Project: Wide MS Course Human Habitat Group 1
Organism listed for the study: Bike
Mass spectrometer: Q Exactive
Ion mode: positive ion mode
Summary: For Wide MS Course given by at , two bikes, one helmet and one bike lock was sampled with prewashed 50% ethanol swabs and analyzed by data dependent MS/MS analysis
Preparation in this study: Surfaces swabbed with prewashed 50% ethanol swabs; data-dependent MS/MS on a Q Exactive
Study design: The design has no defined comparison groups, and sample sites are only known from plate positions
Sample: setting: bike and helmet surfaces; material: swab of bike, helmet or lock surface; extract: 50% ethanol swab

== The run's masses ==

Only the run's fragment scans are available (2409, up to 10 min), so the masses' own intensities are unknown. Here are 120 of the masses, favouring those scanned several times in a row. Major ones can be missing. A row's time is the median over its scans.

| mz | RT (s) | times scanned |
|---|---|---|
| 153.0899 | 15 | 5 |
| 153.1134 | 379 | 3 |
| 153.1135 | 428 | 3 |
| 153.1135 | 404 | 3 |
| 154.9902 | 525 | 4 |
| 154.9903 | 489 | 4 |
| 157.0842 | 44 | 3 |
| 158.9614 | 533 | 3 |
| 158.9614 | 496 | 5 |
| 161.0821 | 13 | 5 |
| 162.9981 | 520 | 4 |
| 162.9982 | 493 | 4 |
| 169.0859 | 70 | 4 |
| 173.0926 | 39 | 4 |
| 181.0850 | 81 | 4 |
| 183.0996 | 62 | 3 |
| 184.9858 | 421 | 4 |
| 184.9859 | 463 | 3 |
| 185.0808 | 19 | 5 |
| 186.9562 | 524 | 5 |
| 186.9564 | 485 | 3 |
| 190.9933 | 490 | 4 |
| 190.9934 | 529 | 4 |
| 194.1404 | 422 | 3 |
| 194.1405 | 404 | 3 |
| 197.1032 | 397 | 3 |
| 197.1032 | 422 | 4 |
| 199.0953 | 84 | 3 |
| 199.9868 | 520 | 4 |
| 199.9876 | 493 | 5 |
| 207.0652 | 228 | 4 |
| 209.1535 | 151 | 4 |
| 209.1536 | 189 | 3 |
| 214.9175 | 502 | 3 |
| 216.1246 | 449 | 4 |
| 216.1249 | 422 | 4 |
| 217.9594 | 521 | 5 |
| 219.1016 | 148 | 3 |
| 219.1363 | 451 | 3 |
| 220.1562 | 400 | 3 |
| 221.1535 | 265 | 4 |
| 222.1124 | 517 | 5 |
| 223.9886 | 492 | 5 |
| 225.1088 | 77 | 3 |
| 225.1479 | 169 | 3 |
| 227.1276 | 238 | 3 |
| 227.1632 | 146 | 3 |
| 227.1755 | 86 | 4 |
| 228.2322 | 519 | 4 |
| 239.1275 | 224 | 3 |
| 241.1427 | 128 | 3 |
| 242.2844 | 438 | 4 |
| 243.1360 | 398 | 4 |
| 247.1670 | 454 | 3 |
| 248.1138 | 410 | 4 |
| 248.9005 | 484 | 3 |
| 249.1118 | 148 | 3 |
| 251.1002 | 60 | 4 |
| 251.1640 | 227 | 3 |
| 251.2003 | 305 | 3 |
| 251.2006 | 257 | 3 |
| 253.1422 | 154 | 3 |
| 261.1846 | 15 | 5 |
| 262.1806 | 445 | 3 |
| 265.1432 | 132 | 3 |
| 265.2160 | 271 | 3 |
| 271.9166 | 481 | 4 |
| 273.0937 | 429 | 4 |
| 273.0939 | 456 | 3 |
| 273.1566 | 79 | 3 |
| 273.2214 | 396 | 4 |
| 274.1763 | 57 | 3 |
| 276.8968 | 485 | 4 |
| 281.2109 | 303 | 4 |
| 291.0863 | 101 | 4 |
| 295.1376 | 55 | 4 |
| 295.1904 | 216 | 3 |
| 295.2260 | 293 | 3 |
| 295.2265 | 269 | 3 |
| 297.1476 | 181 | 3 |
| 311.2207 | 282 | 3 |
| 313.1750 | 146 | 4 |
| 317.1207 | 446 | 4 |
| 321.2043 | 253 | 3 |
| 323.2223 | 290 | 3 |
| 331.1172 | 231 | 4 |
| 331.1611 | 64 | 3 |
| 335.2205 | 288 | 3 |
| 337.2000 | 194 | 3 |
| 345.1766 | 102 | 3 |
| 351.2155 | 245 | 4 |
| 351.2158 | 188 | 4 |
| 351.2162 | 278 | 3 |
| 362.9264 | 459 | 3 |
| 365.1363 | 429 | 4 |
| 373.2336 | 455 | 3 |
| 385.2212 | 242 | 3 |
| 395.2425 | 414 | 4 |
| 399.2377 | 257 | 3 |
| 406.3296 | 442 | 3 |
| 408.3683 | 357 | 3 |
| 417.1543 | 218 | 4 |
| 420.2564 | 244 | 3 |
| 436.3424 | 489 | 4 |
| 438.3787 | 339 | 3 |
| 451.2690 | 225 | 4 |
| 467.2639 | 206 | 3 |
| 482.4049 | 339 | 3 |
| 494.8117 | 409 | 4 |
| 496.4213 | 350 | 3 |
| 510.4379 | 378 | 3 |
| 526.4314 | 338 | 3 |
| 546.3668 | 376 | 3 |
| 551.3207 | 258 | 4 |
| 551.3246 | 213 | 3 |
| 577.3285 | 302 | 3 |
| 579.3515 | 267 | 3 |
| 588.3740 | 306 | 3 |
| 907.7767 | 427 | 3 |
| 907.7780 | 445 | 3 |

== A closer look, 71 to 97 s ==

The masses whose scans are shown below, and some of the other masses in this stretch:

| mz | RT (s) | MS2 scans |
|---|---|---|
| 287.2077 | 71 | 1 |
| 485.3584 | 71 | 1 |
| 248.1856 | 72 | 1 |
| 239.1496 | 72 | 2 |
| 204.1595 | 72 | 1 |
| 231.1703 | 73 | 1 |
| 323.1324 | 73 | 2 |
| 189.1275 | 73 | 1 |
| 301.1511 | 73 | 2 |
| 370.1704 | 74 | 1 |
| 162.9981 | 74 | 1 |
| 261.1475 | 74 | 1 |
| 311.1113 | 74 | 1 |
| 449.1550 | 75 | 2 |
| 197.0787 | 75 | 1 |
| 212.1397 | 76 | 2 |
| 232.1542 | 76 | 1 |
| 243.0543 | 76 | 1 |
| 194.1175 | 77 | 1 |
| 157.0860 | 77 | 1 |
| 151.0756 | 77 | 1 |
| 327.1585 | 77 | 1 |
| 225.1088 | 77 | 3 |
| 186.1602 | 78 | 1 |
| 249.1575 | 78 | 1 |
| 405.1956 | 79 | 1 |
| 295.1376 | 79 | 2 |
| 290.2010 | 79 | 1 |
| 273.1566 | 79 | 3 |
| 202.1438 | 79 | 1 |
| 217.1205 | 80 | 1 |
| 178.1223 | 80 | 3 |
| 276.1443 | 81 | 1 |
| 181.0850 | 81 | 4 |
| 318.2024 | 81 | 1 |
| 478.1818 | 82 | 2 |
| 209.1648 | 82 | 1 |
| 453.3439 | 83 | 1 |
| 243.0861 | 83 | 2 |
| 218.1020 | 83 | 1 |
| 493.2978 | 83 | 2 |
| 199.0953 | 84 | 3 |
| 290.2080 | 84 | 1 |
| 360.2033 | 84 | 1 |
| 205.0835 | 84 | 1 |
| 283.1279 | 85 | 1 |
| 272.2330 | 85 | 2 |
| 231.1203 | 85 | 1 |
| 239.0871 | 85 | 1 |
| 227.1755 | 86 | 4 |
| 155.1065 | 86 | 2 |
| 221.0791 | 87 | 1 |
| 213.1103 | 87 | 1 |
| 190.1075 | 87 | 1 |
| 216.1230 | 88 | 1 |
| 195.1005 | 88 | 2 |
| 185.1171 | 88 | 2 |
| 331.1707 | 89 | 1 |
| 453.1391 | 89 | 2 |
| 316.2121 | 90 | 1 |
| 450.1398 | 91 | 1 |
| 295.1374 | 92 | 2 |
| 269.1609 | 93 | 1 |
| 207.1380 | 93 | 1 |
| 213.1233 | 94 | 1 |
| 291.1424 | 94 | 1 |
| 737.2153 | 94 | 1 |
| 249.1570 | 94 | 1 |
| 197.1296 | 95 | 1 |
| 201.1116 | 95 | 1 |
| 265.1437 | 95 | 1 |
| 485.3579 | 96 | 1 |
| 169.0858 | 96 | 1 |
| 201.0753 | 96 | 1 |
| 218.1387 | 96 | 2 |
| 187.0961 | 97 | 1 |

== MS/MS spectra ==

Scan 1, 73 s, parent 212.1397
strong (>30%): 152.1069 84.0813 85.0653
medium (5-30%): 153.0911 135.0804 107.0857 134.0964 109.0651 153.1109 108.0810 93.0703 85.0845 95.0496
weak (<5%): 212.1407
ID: Best ion formula, uncertain: C10H18N3O2+. The call may need more than this one scan.
Annotated peaks: 84.0813 C5H10N+ | 85.0653 C5H9O+ | 93.0703 C7H9+ | 95.0496 C6H7O+ | 107.0857 C8H11+ | 108.0810 C7H10N+ | 109.0651 C7H9O+ | 134.0964 C9H12N+ loss of CH6N2O2 | 135.0804 C9H11O+ loss of CH7N3O | 152.1069 C9H14NO+ loss of CH4N2O | 153.0911 C9H13O2+ loss of CH5N3 | 212.1407 C10H18N3O2+ precursor

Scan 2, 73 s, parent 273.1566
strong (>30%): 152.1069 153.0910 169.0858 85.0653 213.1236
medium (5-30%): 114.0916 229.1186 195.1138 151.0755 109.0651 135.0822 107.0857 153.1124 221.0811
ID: Small ions: 152.1069 C9H14NO+, 114.0916 C6H12NO+, 109.0651 C7H9O+, 107.0857 C8H11+, 85.0653 C5H9O+.

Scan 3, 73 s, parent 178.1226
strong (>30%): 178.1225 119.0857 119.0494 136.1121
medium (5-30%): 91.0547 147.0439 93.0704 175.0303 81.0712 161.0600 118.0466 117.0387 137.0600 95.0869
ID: Likely formula C11H15NO ([M+H]+, ion C11H16NO+).
Ranked candidates for C11H15NO [M+H]+: CC(=O)NC(C)Cc1ccccc1 0.49 | not listed 0.51
Annotated peaks: 91.0547 C7H7+ loss of C4H9NO | 93.0704 C7H9+ loss of C4H7NO | 119.0494 C8H7O+ loss of C3H9N | 119.0857 C9H11+ loss of C2H5NO | 136.1121 C9H14N+ loss of C2H2O | 178.1225 C11H16NO+ precursor

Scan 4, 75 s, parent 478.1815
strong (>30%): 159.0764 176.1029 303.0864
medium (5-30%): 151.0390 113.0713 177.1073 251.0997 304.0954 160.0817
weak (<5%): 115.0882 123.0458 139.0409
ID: Small ions: 159.0764 C6H11N2O3+, 113.0713 C5H9N2O+.

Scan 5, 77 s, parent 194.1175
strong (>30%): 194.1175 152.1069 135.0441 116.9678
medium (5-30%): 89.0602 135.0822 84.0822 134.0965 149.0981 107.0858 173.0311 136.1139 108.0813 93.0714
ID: The ion is C11H16NO2+.
Ranked candidates for C11H15NO2 [M+H]+: C=C1CC(C)(C)C(NC(C)=O)=CC1=O 0.10 | C=C1CC(C)(C)C=C(NC(C)=O)C1=O 0.06 | not listed 0.84
Annotated peaks: 107.0858 C8H11+ loss of C3H5NO2 | 108.0813 C7H10N+ loss of C4H6O2 | 134.0965 C9H12N+ loss of C2H4O2 | 135.0441 C8H7O2+ loss of C3H9N | 152.1069 C9H14NO+ loss of C2H2O | 194.1175 C11H16NO2+ precursor

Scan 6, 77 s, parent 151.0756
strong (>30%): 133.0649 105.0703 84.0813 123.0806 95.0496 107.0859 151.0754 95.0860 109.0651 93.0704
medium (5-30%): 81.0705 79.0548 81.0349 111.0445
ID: Mass differences fit H2O to 133.0649, C2H2O to 109.0651, CO2 to 107.0859, CH2O2 to 105.0703. Small ions: 111.0445 C6H7O2+, 109.0651 C7H9O+, 107.0859 C8H11+, 105.0703 C8H9+, 95.0860 C7H11+, 95.0496 C6H7O+, 93.0704 C7H9+, 81.0705 C6H9+, 79.0548 C6H7+.

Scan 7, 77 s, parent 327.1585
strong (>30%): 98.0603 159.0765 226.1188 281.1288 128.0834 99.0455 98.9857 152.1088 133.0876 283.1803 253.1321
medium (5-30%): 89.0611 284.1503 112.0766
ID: Small ions: 98.0603 C5H8NO+.

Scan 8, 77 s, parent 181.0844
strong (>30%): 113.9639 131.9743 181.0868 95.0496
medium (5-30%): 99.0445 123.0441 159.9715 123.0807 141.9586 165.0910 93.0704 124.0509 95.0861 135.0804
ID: Small ions: 135.0804 C9H11O+, 124.0509 C5H6N3O+, 123.0441 C7H7O2+, 99.0445 C5H7O2+, 95.0861 C7H11+.

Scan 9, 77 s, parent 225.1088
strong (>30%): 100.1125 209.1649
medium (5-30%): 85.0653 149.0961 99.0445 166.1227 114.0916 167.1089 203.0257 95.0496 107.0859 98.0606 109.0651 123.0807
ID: Small ions: 99.0445 C5H7O2+, 85.0653 C5H9O+.

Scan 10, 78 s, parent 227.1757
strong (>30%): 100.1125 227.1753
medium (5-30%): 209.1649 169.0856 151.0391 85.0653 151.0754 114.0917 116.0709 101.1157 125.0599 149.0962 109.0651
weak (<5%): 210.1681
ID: Best ion formula, uncertain: C12H23N2O2+.
Annotated peaks: 85.0653 C5H9O+ | 100.1125 C6H14N+ | 109.0651 C7H9O+ | 114.0917 C6H12NO+ | 116.0709 C5H10NO2+ | 125.0599 C7H9O2+ | 149.0962 C10H13O+ | 209.1649 C12H21N2O+ loss of H2O | 227.1753 C12H23N2O2+ precursor

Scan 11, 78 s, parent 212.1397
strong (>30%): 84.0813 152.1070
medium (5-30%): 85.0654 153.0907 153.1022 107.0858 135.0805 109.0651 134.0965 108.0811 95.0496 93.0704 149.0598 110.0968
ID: Best ion formula, uncertain: C10H18N3O2+. The call may need more than this one scan.
Annotated peaks: 84.0813 C5H10N+ | 85.0654 C5H9O+ | 93.0704 C7H9+ | 95.0496 C6H7O+ | 107.0858 C8H11+ | 108.0811 C7H10N+ | 109.0651 C7H9O+ | 110.0968 C7H12N+ | 134.0965 C9H12N+ loss of CH6N2O2 | 135.0805 C9H11O+ loss of CH7N3O | 152.1070 C9H14NO+ loss of CH4N2O | 153.0907 C9H13O2+ loss of CH5N3 | 153.1022 C8H13N2O+ loss of C2H5NO

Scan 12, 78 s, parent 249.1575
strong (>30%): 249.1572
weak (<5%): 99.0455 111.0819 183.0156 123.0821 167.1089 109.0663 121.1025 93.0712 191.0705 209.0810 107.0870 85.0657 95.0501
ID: The ion is C12H22N2NaO2+. A better scan would help confirm this.

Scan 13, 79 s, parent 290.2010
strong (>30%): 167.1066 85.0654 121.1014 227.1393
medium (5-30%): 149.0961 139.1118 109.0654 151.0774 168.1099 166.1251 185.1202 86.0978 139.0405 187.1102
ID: Small ions: 139.1118 C9H15O+, 85.0654 C5H9O+.

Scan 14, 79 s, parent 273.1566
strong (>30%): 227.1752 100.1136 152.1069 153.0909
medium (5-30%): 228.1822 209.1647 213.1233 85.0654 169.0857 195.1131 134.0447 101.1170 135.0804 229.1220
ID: Small ions: 152.1069 C9H14NO+, 135.0804 C9H11O+, 85.0654 C5H9O+.

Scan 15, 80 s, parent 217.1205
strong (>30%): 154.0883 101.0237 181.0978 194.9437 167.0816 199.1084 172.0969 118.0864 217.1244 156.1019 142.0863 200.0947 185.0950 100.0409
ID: Mass differences fit NH3 to 200.0947, CH4O to 185.0950. Small ions: 101.0237 C4H5O3+.

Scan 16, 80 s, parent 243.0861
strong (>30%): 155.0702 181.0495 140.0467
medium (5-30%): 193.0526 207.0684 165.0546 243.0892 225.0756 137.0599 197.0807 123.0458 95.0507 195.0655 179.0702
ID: Likely formula C11H14O6 ([M+H]+, ion C11H15O6+).
Ranked candidates for C11H14O6 [M+H]+: 2,3-dihydroxy-1-(4-hydroxy-3,5-dimethoxyphenyl)propan-1-one, COc1cc(C(=O)C(O)CO)cc(OC)c1O 0.48 | methyl 2-hydroxy-2-(4-hydroxy-3,5-dimethoxyphenyl)acetate, COC(=O)C(O)c1cc(OC)c(O)c(OC)c1 0.04 | not listed 0.48
Annotated peaks: 137.0599 C8H9O2+ | 140.0467 C7H8O3+• | 155.0702 C8H11O3+ loss of C3H4O3 | 165.0546 C9H9O3+ loss of C2H6O3 | 179.0702 C10H11O3+ loss of CH2O2 + H2O | 181.0495 C9H9O4+ loss of C2H6O2 | 195.0655 C10H11O4+ loss of CH4O2 | 197.0807 C10H13O4+ loss of CH2O2 | 225.0756 C11H13O5+ loss of H2O | 243.0892 C11H15O6+ precursor

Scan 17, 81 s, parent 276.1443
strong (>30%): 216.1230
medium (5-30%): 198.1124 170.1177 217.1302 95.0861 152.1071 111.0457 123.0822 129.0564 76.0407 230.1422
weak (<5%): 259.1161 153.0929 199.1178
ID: Likely formula C12H21NO6 ([M+H]+, ion C12H22NO6+).
Annotated peaks: 95.0861 C7H11+ | 152.1071 C9H14NO+ | 170.1177 C9H16NO2+ | 198.1124 C10H16NO3+ loss of C2H6O3 | 216.1230 C10H18NO4+ loss of C2H4O2

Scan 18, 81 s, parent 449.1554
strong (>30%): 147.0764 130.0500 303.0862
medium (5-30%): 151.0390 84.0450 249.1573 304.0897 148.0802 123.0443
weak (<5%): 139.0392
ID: Likely formula C21H24N2O9 ([M+H]+, ion C21H25N2O9+).
Ranked candidates for C21H24N2O9 [M+H]+: NC(=O)CCC(NCc1c(O)cc(O)c2c1OC(c1ccc(O)c(O)c1)C(O)C2)C(=O)O (in silico) 0.15 | not listed 0.85
Annotated peaks: 84.0450 C4H6NO+ | 123.0443 C7H7O2+ | 130.0500 C5H8NO3+ | 139.0392 C7H7O3+ | 147.0764 C5H11N2O3+ | 151.0390 C8H7O3+ | 303.0862 C16H15O6+

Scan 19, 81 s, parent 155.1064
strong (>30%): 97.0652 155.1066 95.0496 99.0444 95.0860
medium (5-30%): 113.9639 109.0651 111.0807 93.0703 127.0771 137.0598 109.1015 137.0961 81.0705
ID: The ion is C9H15O2+.
Annotated peaks: 81.0705 C6H9+ loss of C3H6O2 | 93.0703 C7H9+ loss of C2H6O2 | 95.0496 C6H7O+ loss of C3H8O | 95.0860 C7H11+ loss of C2H4O2 | 97.0652 C6H9O+ loss of C3H6O | 99.0444 C5H7O2+ loss of C4H8 | 109.0651 C7H9O+ loss of C2H6O | 109.1015 C8H13+ loss of CH2O2 | 111.0807 C7H11O+ loss of C2H4O | 137.0961 C9H13O+ loss of H2O | 155.1066 C9H15O2+ precursor

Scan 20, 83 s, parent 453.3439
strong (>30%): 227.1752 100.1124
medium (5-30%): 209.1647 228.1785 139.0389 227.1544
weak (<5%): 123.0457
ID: Best ion formula, uncertain: C24H45N4O4+.
Annotated peaks: 100.1124 C6H14N+ | 139.0389 C7H7O3+ | 209.1647 C12H21N2O+ | 227.1544 C15H19N2+ | 227.1752 C12H23N2O2+

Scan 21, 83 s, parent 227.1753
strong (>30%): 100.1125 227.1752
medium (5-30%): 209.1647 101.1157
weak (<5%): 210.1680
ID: The ion is C12H23N2O2+.
Annotated peaks: 100.1125 C6H14N+ | 209.1647 C12H21N2O+ loss of H2O | 227.1752 C12H23N2O2+ precursor

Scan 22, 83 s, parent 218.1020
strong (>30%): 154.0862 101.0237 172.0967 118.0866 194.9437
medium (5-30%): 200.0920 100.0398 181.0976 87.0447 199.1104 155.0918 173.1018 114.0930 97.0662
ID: [M+H]+ of C9H15NO5; best candidate, uncertain: 2-(3-carboxypropanoylamino)-3-methylbutanoic acid, CC(C)C(NC(=O)CCC(=O)O)C(=O)O.
Ranked candidates for C9H15NO5 [M+H]+: 2-(3-carboxypropanoylamino)-3-methylbutanoic acid, CC(C)C(NC(=O)CCC(=O)O)C(=O)O 0.69 | not listed 0.31
Annotated peaks: 87.0447 C4H7O2+ | 100.0398 C4H6NO2+ | 101.0237 C4H5O3+ | 118.0866 C5H12NO2+ | 154.0862 C8H12NO2+ loss of CH2O2 + H2O | 172.0967 C8H14NO3+ loss of CH2O2 | 200.0920 C9H14NO4+ loss of H2O

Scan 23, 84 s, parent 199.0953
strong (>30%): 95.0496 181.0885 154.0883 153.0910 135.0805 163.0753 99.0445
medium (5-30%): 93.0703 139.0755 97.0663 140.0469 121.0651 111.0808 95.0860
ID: Likely formula C10H14O4 ([M+H]+, ion C10H15O4+).
Annotated peaks: 93.0703 C7H9+ | 95.0496 C6H7O+ | 95.0860 C7H11+ | 99.0445 C5H7O2+ | 111.0808 C7H11O+ loss of C3H4O3 | 121.0651 C8H9O+ loss of C2H6O3 | 135.0805 C9H11O+ loss of CH2O2 + H2O | 139.0755 C8H11O2+ loss of C2H4O2 | 140.0469 C7H8O3+• | 153.0910 C9H13O2+ loss of CH2O2 | 163.0753 C10H11O2+ loss of 2 H2O

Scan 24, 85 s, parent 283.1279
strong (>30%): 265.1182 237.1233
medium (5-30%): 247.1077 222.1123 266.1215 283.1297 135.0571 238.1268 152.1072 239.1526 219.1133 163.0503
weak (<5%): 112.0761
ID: Formula candidates: C13H19N2O5+, score 0.87. If right, neutral C13H18N2O5, [M+H]+. Assuming C13H19N2O5+: assigned ions: 265.1182 C13H17N2O4+, 247.1077 C13H15N2O3+, 237.1233 C12H17N2O3+, 222.1123 C12H16NO3+, 219.1133 C12H15N2O2+, 163.0503 C8H7N2O2+, 152.1072 C9H14NO+, 112.0761 C6H10NO+. Mass differences fit H2O to 265.1182, 2 H2O to 247.1077, CH2O2 to 237.1233.

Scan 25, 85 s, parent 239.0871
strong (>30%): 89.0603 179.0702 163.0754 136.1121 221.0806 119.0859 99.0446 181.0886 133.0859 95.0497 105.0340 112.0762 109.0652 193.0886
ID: Small ions: 133.0859 C6H13O3+, 119.0859 C9H11+, 112.0762 C6H10NO+, 109.0652 C7H9O+, 99.0446 C5H7O2+, 95.0497 C6H7O+. Possible markers: 133.0859 (polyethylene glycol unit).

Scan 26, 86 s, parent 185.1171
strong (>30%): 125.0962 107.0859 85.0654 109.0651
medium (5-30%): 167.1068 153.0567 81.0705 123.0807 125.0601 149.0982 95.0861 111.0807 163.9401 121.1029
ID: Likely formula C10H16O3 ([M+H]+, ion C10H17O3+).
Ranked candidates for C10H16O3 [M+H]+: 3-isopropenyl-6-oxoheptanoic acid, C=C(C)C(CCC(C)=O)CC(=O)O 0.14 | not listed 0.86
Annotated peaks: 81.0705 C6H9+ | 85.0654 C5H9O+ | 95.0861 C7H11+ loss of C3H6O3 | 107.0859 C8H11+ loss of C2H6O3 | 109.0651 C7H9O+ loss of C3H8O2 | 111.0807 C7H11O+ loss of C3H6O2 | 125.0601 C7H9O2+ loss of C3H8O | 167.1068 C10H15O2+ loss of H2O

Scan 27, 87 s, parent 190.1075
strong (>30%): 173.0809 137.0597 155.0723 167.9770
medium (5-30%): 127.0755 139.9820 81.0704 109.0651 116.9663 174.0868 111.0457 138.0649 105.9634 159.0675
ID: Likely formula C8H12O4 ([M+NH4]+, ion C8H16NO4+).
Annotated peaks: 81.0704 C6H9+ | 109.0651 C7H9O+ | 127.0755 C7H11O2+ loss of CH5NO2 | 137.0597 C8H9O2+ loss of 2 H2O + NH3 | 173.0809 C8H13O4+ loss of NH3

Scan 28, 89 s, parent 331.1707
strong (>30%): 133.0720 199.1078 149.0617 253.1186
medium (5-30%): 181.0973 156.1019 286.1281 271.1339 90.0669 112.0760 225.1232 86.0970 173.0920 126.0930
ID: Small ions: 112.0760 C6H10NO+, 86.0970 C5H12N+. Possible markers: 86.0970 (leucine or isoleucine immonium).

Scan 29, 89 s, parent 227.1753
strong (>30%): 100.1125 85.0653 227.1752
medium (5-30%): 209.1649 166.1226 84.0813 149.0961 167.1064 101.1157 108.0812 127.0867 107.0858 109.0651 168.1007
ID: The ion is C12H23N2O2+.
Annotated peaks: 84.0813 C5H10N+ | 85.0653 C5H9O+ | 100.1125 C6H14N+ | 107.0858 C8H11+ | 108.0812 C7H10N+ | 109.0651 C7H9O+ | 127.0867 C6H11N2O+ | 149.0961 C10H13O+ | 166.1226 C10H16NO+ loss of C2H7NO | 167.1064 C10H15O2+ loss of C2H8N2 | 209.1649 C12H21N2O+ loss of H2O | 227.1752 C12H23N2O2+ precursor

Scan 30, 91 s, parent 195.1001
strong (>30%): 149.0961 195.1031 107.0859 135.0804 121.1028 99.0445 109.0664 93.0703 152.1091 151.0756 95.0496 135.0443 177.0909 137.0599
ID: The ion is C11H15O3+.
Annotated peaks: 93.0703 C7H9+ | 95.0496 C6H7O+ | 99.0445 C5H7O2+ loss of C6H8O | 107.0859 C8H11+ loss of C3H4O3 | 135.0443 C8H7O2+ loss of C3H8O | 135.0804 C9H11O+ loss of C2H4O2 | 137.0599 C8H9O2+ loss of C3H6O | 149.0961 C10H13O+ loss of CH2O2 | 151.0756 C9H11O2+ loss of C2H4O | 177.0909 C11H13O2+ loss of H2O | 195.1031 C11H15O3+ precursor

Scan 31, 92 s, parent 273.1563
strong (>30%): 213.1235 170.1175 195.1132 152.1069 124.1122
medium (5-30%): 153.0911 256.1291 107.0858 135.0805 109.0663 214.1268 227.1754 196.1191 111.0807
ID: Formula candidates: C11H21N4O4+, score 0.76. If right, neutral C11H20N4O4, [M+H]+. Assuming C11H21N4O4+: fragment formulas: 256.1291 C11H18N3O4+, 213.1235 C10H17N2O3+, 195.1132 C10H15N2O2+, 170.1175 C9H16NO2+, 153.0911 C9H13O2+, 152.1069 C9H14NO+, 135.0805 C9H11O+, 124.1122 C8H14N+, 111.0807 C7H11O+, 107.0858 C8H11+. Mass differences fit NH3 to 256.1291.

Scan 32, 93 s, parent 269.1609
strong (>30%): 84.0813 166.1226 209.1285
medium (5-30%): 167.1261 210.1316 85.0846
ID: Formula candidates: C12H21N4O3+, score 0.81. If right, neutral C12H20N4O3, [M+H]+. Assuming C12H21N4O3+: assigned ions: 209.1285 C11H17N2O2+, 166.1226 C10H16NO+, 84.0813 C5H10N+.

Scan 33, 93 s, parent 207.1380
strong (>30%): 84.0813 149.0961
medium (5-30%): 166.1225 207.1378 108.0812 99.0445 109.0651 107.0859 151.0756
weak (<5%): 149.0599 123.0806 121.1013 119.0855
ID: Small ions: 166.1225 C10H16NO+, 149.0961 C10H13O+, 109.0651 C7H9O+, 107.0859 C8H11+, 99.0445 C5H7O2+, 84.0813 C5H10N+. Possible markers: 84.0813 (lysine or pipecolate immonium).

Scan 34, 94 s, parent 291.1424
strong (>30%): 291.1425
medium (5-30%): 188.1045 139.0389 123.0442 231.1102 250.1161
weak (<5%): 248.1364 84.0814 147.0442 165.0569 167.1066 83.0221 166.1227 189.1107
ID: Best ion formula, uncertain: C12H20N4NaO3+.
Annotated peaks: 84.0814 C5H10N+ | 123.0442 C7H7O2+ | 139.0389 C7H7O3+ | 147.0442 C9H7O2+ | 166.1227 C10H16NO+ | 167.1066 C10H15O2+ | 188.1045 C10H15NNaO+ | 231.1102 C11H16N2NaO2+ loss of CH4N2O | 248.1364 C11H19N3NaO2+ loss of HNCO | 250.1161 C10H17N3NaO3+ loss of C2H3N | 291.1425 C12H20N4NaO3+ precursor

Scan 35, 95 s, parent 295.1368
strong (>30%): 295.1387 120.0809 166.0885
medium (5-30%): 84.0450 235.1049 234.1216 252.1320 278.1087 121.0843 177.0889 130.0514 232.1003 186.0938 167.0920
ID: Mass differences fit HNCO to 252.1320. Small ions: 84.0450 C4H6NO+. Possible markers: 84.0450 (glutamate or glutamine fragment).

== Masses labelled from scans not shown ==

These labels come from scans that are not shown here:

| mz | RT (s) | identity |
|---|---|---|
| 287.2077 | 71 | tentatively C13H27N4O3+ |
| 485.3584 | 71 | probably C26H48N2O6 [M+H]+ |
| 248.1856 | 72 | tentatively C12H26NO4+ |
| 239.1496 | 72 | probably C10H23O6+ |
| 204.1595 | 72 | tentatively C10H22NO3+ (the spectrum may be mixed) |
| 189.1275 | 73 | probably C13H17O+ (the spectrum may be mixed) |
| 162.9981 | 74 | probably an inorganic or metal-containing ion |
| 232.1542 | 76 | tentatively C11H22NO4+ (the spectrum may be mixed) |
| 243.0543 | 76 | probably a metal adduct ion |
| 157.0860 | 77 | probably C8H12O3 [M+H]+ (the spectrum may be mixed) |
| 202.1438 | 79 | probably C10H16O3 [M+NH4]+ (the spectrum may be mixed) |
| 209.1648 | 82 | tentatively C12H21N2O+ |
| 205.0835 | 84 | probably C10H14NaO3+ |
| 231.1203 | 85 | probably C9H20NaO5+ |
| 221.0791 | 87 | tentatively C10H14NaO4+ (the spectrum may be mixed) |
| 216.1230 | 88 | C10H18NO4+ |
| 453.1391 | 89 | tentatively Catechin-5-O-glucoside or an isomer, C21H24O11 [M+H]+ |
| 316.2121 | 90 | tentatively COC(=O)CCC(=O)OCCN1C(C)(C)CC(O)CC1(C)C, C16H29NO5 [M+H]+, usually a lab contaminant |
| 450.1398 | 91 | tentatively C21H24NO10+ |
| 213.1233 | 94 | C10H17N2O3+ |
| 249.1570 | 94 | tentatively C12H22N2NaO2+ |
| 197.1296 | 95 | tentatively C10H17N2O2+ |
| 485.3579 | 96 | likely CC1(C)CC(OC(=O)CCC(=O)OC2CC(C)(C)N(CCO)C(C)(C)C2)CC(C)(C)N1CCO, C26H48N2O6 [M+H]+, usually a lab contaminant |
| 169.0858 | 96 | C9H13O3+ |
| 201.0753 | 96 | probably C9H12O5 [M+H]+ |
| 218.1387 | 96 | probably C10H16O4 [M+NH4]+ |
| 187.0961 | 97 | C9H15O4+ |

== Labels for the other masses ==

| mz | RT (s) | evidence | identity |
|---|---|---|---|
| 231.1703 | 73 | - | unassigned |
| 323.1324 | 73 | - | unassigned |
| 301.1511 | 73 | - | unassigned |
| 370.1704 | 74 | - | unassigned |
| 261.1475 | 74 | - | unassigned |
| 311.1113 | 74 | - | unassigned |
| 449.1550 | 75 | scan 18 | probably C21H24N2O9 [M+H]+ |
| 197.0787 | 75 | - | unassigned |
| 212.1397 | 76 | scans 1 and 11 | tentatively C10H18N3O2+ |
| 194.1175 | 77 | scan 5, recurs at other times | C11H16NO2+ (perhaps background, or a peak's tail) |
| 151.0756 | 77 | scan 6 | unassigned |
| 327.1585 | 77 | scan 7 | unassigned |
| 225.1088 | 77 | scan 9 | unassigned |
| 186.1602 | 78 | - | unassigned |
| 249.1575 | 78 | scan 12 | probably C12H22N2NaO2+ |
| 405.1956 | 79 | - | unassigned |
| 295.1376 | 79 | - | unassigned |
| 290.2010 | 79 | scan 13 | unassigned |
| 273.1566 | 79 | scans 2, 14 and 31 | unassigned |
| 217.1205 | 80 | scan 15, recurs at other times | unassigned (perhaps background, or a peak's tail) |
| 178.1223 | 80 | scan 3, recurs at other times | probably C11H15NO [M+H]+ (perhaps background, or a peak's tail) |
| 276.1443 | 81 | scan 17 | probably C12H21NO6 [M+H]+ |
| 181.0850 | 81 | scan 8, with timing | probably [M+H-H2O]+ of the molecule that gives 199.0953 (C10H14O4) |
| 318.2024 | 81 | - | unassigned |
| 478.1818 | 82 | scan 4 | unassigned |
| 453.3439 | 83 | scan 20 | tentatively C24H45N4O4+ |
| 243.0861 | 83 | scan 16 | probably C11H14O6 [M+H]+ |
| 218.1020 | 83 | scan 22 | tentatively 2-(3-carboxypropanoylamino)-3-methylbutanoic acid, C9H15NO5 [M+H]+ |
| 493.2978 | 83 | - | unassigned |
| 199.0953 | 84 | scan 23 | probably C10H14O4 [M+H]+ |
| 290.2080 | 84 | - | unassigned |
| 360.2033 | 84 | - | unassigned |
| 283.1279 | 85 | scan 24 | unassigned |
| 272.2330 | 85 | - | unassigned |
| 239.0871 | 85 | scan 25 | unassigned |
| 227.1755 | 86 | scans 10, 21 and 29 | tentatively C12H23N2O2+ |
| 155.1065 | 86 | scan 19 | C9H15O2+ |
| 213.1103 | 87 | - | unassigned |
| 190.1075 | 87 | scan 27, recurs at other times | probably C8H12O4 [M+NH4]+ (perhaps background, or a peak's tail) |
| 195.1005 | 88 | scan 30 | C11H15O3+ |
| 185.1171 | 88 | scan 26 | probably C10H16O3 [M+H]+ |
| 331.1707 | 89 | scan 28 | unassigned |
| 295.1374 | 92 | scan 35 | unassigned |
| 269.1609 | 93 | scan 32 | unassigned |
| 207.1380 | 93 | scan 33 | unassigned |
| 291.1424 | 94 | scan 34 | tentatively C12H20N4NaO3+ |
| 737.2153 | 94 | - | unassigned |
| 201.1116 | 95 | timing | probably [M+H]+ of the molecule that gives 218.1387 (C10H16O4) |
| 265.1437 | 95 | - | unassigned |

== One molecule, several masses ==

- At 84 s, 2 masses probably come from one molecule, C10H14O4: 199.0953 [M+H]+ and 181.0850 [M+H-H2O]+.
- At 96 s, 2 masses probably come from one molecule, C10H16O4: 218.1387 [M+NH4]+ and 201.1116 [M+H]+.